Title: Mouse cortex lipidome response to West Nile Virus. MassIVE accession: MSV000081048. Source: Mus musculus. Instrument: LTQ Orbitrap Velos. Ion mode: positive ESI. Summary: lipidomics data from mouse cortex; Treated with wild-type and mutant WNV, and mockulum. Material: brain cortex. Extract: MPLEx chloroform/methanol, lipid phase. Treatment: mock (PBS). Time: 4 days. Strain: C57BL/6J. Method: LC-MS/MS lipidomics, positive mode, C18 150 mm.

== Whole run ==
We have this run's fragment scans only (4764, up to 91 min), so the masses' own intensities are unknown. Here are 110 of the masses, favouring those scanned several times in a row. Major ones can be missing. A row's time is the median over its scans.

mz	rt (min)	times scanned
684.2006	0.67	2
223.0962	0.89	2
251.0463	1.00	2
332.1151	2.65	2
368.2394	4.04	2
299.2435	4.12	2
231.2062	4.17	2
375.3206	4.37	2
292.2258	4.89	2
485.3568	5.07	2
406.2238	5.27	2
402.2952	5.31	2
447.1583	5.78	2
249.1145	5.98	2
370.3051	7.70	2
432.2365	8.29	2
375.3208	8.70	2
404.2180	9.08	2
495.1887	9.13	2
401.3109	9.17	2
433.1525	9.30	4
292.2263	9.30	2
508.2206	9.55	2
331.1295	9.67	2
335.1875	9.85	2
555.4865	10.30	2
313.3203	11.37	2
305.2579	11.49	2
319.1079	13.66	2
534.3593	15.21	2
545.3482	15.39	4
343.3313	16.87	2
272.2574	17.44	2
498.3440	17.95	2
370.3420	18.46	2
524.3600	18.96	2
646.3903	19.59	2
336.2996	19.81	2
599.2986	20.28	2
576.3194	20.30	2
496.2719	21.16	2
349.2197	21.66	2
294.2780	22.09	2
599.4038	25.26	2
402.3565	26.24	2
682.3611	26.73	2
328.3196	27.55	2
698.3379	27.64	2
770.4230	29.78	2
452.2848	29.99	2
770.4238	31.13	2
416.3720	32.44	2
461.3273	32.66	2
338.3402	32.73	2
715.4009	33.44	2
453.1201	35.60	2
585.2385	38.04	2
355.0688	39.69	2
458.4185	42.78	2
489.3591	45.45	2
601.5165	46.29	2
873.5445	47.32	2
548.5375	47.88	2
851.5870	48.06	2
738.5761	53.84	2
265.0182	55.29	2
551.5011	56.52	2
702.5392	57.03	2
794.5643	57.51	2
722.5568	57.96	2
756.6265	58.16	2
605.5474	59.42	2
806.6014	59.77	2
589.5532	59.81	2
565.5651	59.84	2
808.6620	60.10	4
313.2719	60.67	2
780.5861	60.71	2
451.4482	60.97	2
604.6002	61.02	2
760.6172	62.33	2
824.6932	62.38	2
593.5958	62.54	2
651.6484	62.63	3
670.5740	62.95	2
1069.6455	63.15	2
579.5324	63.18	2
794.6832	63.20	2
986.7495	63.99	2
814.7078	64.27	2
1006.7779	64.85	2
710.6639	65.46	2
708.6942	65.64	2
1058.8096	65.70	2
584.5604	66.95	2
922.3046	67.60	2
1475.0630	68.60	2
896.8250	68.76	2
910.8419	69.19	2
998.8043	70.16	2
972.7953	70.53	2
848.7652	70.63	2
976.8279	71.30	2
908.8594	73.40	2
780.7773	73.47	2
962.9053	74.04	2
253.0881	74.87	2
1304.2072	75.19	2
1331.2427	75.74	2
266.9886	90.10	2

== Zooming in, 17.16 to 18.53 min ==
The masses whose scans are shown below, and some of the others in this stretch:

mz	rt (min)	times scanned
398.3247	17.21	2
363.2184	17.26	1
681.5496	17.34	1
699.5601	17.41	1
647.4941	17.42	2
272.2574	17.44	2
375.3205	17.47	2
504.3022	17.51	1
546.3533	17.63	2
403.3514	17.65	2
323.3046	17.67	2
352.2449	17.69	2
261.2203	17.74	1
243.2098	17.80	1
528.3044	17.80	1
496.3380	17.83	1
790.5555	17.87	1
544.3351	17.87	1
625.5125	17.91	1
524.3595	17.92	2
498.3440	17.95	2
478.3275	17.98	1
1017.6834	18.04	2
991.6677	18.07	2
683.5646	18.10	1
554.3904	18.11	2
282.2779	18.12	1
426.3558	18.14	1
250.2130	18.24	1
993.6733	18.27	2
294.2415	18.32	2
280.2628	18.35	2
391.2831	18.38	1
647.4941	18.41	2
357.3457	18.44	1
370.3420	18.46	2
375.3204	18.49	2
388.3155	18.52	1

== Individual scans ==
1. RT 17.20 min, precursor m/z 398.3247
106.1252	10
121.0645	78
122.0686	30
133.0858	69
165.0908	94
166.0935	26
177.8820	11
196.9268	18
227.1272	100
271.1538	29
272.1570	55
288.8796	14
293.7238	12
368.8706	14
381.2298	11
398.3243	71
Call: Ion formula probably C23H44NO4+. (p = 0.60).
Annotated peaks:
398.3243 precursor
227.1272 C12H19O4+ loss of C11H25N
165.0908 C10H13O2+
121.0645 C8H9O+

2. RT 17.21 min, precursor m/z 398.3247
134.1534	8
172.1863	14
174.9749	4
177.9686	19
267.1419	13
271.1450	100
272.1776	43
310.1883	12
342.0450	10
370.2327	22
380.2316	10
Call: Ion formula probably C23H44NO4+. This scan alone may not settle the call.

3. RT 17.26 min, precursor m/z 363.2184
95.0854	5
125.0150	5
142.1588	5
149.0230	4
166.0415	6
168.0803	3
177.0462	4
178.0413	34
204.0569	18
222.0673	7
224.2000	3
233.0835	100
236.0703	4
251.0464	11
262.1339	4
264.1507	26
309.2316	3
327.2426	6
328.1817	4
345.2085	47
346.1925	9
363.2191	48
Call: Likely formula C21H31ClN2O ([M+H]+, ion C21H32ClN2O+). (p = 0.84).
Annotated peaks:
363.2191 precursor
346.1925 C21H29ClNO+ loss of NH3
345.2085 C21H30ClN2+ loss of H2O
328.1817 C21H27ClN+ loss of H2O + NH3
327.2426 C21H31N2O+ loss of HCl
264.1507 C16H23ClN+ loss of C5H9NO
233.0835 C13H14ClN2+ loss of C8H18O
222.0673 C12H13ClNO+ loss of C9H19N
204.0569 C12H11ClN+ loss of C9H21NO
178.0413 C10H9ClN+ loss of C11H23NO
177.0462 C11H10Cl+ loss of C10H22N2O
166.0415 C9H9ClN+ loss of C12H23NO
142.1588 C9H20N+
125.0150 C7H6Cl+
95.0854 C7H11+

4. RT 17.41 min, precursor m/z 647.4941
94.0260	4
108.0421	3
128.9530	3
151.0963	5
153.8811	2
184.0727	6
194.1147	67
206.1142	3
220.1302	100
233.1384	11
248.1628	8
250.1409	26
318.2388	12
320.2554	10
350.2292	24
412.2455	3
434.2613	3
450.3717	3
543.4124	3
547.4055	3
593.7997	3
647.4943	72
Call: Likely formula C36H68N2O6 ([M+Na]+, ion C36H68N2NaO6+). (p = 0.76).
Annotated peaks:
647.4943 precursor
350.2292 C18H33NNaO4+
320.2554 C18H35NNaO2+
318.2388 C18H33NNaO2+
250.1409 C12H21NNaO3+
233.1384 C11H21O5+
220.1302 C11H19NNaO2+
194.1147 C9H17NNaO2+
151.0963 C6H15O4+
94.0260 C3H5NNaO+

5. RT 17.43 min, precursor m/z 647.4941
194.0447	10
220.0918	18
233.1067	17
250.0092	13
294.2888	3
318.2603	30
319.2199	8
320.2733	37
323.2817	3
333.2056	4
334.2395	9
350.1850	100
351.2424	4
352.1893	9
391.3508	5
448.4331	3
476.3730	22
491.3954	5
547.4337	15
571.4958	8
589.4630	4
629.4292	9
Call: Likely formula C36H68N2O6 ([M+Na]+, ion C36H68N2NaO6+). This scan alone may not settle the call. (p = 0.72).
Annotated peaks:
476.3730 C29H50NO4+
391.3508 C21H47N2O4+
333.2056 C20H29O4+
194.0447 C9H8NO4+

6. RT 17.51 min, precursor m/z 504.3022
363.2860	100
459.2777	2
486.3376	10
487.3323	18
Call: Tentatively the lipid PE O-18:0 (C23H48NO7P, [M+Na]+). (p = 0.51).
Annotated peaks:
363.2860 C21H40NaO3+ loss of C2H8NO4P

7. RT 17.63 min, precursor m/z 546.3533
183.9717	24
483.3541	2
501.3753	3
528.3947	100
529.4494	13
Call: Ion formula C28H53NO7P+; adduct and structure open. This scan alone may not settle the call. Much of the strong signal is not assigned to this ion.

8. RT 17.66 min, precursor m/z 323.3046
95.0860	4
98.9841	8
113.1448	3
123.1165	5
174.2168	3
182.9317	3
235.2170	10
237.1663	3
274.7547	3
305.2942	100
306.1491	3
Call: Likely formula C20H38N2O ([M+H]+, ion C20H39N2O+). (p = 0.78).
Candidates for C20H38N2O [M+H]+, with the chance of each:
17-(4,5-dihydro-1H-imidazol-2-yl)heptadec-9-en-7-ol, CCCCCCC(O)CC=CCCCCCCCC1=NCCN1: 0.07
1-[2-[(E)-pentadec-9-enyl]-2,4-dihydroimidazol-3-yl]ethanol, CCCCCC=CCCCCCCCCC1N=CCN1C(C)O: 0.03
none of these: 0.90
Annotated peaks:
305.2942 C20H37N2+ loss of H2O
235.2170 C15H27N2+ loss of C5H12O
123.1165 C9H15+
95.0860 C7H11+

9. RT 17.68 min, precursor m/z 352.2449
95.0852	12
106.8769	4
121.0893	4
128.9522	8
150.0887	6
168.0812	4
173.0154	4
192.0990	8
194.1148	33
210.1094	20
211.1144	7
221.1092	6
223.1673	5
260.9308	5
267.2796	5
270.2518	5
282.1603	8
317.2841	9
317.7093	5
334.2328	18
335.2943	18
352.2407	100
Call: Low-mass fragments fit 95.0852 C7H11+. No confident formula. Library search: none.

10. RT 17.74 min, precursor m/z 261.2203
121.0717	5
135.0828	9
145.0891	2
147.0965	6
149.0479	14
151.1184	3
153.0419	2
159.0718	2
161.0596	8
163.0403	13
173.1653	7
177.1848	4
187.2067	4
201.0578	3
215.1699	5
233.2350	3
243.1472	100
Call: Ion formula C18H29O+; adduct and structure open. This scan alone may not settle the call. Much of the strong signal is not assigned to this ion.

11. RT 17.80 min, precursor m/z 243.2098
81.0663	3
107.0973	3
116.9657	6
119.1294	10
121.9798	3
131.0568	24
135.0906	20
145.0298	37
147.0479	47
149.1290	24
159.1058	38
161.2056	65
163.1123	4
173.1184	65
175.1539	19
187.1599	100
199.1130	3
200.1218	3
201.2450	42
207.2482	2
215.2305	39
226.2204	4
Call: No confident formula. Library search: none.

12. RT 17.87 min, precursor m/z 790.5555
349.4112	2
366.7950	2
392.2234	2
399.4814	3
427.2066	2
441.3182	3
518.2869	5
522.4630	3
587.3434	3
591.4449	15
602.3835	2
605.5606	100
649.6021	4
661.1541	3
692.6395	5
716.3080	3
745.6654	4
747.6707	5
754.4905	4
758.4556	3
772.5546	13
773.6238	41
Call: Ion formula probably C42H81NO10P+. (p = 0.56).
Annotated peaks:
605.5606 C36H78O4P+ loss of C6H3NO6
518.2869 C25H45NO8P+

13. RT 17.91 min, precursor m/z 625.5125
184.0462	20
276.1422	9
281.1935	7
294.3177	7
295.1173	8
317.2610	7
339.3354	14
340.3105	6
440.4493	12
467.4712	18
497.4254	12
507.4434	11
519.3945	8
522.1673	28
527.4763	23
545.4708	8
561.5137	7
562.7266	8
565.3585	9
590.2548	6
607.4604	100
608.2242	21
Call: Ion formula probably C36H69N2O6+. Another ion of the same compound would help confirm this.

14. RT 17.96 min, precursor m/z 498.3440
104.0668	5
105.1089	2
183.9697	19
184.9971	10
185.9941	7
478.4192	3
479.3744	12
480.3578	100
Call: Ion formula probably C24H51NO7P+. What was isolated is the M+2 isotope of that ion.

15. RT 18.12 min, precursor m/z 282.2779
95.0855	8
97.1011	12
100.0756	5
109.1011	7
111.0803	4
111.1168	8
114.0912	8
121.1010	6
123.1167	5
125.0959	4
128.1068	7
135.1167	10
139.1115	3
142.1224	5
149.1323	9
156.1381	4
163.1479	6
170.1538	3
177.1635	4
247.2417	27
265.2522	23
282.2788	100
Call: Tentatively the lipid FA 18:1 amide (C18H35NO, [M+H]+). (p = 0.53).
Annotated peaks:
282.2788 precursor
265.2522 C18H33O+ loss of NH3
247.2417 C18H31+ loss of H2O + NH3
170.1538 C10H20NO+ loss of C8H16
156.1381 C9H18NO+ loss of C9H18
149.1323 C11H17+
142.1224 C8H16NO+ loss of C10H20
139.1115 C9H15O+ loss of C9H21N
135.1167 C10H15+
128.1068 C7H14NO+ loss of C11H22
125.0959 C8H13O+ loss of C10H23N
123.1167 C9H15+ loss of C9H21NO
121.1010 C9H13+
114.0912 C6H12NO+ loss of C12H24
111.1168 C8H15+ loss of C10H21NO
111.0803 C7H11O+ loss of C11H25N
109.1011 C8H13+ loss of C10H23NO
100.0756 C5H10NO+ loss of C13H26
97.1011 C7H13+ loss of C11H23NO
95.0855 C7H11+ loss of C11H25NO

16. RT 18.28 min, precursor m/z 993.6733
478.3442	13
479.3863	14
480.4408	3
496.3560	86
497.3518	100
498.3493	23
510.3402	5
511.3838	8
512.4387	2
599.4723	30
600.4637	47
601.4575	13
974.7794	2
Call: Ion formula probably C48H101N2O14P2+. What was isolated is the M+2 isotope of that ion. (p = 0.58)

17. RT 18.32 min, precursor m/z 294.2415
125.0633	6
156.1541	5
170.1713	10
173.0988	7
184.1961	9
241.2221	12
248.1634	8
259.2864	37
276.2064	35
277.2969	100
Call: Ion formula C18H32NO2+; adduct and structure open. This scan alone may not settle the call. Much of the strong signal is not assigned to this ion.

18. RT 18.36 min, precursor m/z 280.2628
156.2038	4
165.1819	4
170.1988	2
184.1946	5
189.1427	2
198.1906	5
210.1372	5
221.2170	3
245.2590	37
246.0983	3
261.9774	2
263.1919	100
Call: Ion formula C18H34NO+; adduct and structure open. This scan alone may not settle the call. Much of the strong signal is not assigned to this ion.

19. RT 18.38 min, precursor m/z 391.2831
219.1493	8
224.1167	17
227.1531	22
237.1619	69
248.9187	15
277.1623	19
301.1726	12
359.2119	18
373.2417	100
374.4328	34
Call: Ion formula probably C24H39O4+. This scan alone may not settle the call.

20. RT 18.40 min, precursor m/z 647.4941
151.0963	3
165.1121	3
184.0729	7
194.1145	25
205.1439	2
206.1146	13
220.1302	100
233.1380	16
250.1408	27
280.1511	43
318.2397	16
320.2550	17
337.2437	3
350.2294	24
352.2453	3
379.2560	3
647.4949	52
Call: Likely formula C36H68N2O6 ([M+Na]+, ion C36H68N2NaO6+). (p = 0.76).
Annotated peaks:
647.4949 precursor
350.2294 C18H33NNaO4+
320.2550 C18H35NNaO2+
318.2397 C18H33NNaO2+
280.1511 C13H23NNaO4+
250.1408 C12H21NNaO3+
233.1380 C11H21O5+
220.1302 C11H19NNaO2+
206.1146 C10H17NNaO2+
194.1145 C9H17NNaO2+

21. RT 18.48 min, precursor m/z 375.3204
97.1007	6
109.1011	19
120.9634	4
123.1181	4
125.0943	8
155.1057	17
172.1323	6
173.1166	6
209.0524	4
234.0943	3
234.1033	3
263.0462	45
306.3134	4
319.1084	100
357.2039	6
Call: Low-mass fragments fit 109.1011 C8H13+, 97.1007 C7H13+. No confident formula. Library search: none.

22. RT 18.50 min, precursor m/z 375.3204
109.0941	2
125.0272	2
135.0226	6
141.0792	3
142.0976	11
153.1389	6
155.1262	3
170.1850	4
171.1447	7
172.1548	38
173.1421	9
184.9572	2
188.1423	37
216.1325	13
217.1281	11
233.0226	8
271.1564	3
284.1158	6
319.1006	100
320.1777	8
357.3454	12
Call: Low-mass fragments fit 172.1548 C7H18N5+, 153.1389 C9H17N2+. No confident formula. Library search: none.

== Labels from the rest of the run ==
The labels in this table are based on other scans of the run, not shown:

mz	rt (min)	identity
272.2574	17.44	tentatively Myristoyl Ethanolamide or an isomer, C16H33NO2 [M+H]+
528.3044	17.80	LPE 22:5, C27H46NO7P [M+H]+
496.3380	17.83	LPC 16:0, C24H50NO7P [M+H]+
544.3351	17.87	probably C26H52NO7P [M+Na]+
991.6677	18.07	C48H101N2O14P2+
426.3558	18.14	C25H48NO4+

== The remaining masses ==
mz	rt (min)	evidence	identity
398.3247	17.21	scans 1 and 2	tentatively C23H44NO4+
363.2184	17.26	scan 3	probably C21H31ClN2O [M+H]+
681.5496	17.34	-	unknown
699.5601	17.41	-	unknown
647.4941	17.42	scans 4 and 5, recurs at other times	probably C36H68N2O6 [M+Na]+ (perhaps background, or a peak's tail)
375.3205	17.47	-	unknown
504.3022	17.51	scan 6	tentatively PE O-18:0, C23H48NO7P [M+Na]+
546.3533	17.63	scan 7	probably C28H53NO7P+ (the spectrum may be mixed)
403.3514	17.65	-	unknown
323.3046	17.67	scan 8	probably C20H38N2O [M+H]+
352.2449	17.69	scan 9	unknown
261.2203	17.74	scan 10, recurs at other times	probably C18H29O+ (the spectrum may be mixed) (perhaps background, or a peak's tail)
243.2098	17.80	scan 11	unknown
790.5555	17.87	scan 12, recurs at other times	tentatively C42H81NO10P+ (perhaps background, or a peak's tail)
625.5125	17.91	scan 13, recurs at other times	tentatively C36H69N2O6+ (perhaps background, or a peak's tail)
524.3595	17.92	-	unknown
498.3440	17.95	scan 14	perhaps an isotope peak of C24H51NO7P+
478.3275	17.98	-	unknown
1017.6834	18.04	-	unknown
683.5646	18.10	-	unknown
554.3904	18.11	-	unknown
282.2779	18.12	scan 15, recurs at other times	tentatively FA 18:1 amide, C18H35NO [M+H]+, usually a lab contaminant (perhaps background, or a peak's tail)
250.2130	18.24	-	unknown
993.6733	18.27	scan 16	perhaps an isotope peak of C48H101N2O14P2+
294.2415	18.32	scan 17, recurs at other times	probably C18H32NO2+ (the spectrum may be mixed) (perhaps background, or a peak's tail)
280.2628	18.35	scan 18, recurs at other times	probably C18H34NO+ (the spectrum may be mixed) (perhaps background, or a peak's tail)
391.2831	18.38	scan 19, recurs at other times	tentatively C24H39O4+ (perhaps background, or a peak's tail)
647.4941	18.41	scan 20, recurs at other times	probably C36H68N2O6 [M+Na]+ (perhaps background, or a peak's tail)
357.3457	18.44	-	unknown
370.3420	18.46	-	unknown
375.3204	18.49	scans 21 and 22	unknown
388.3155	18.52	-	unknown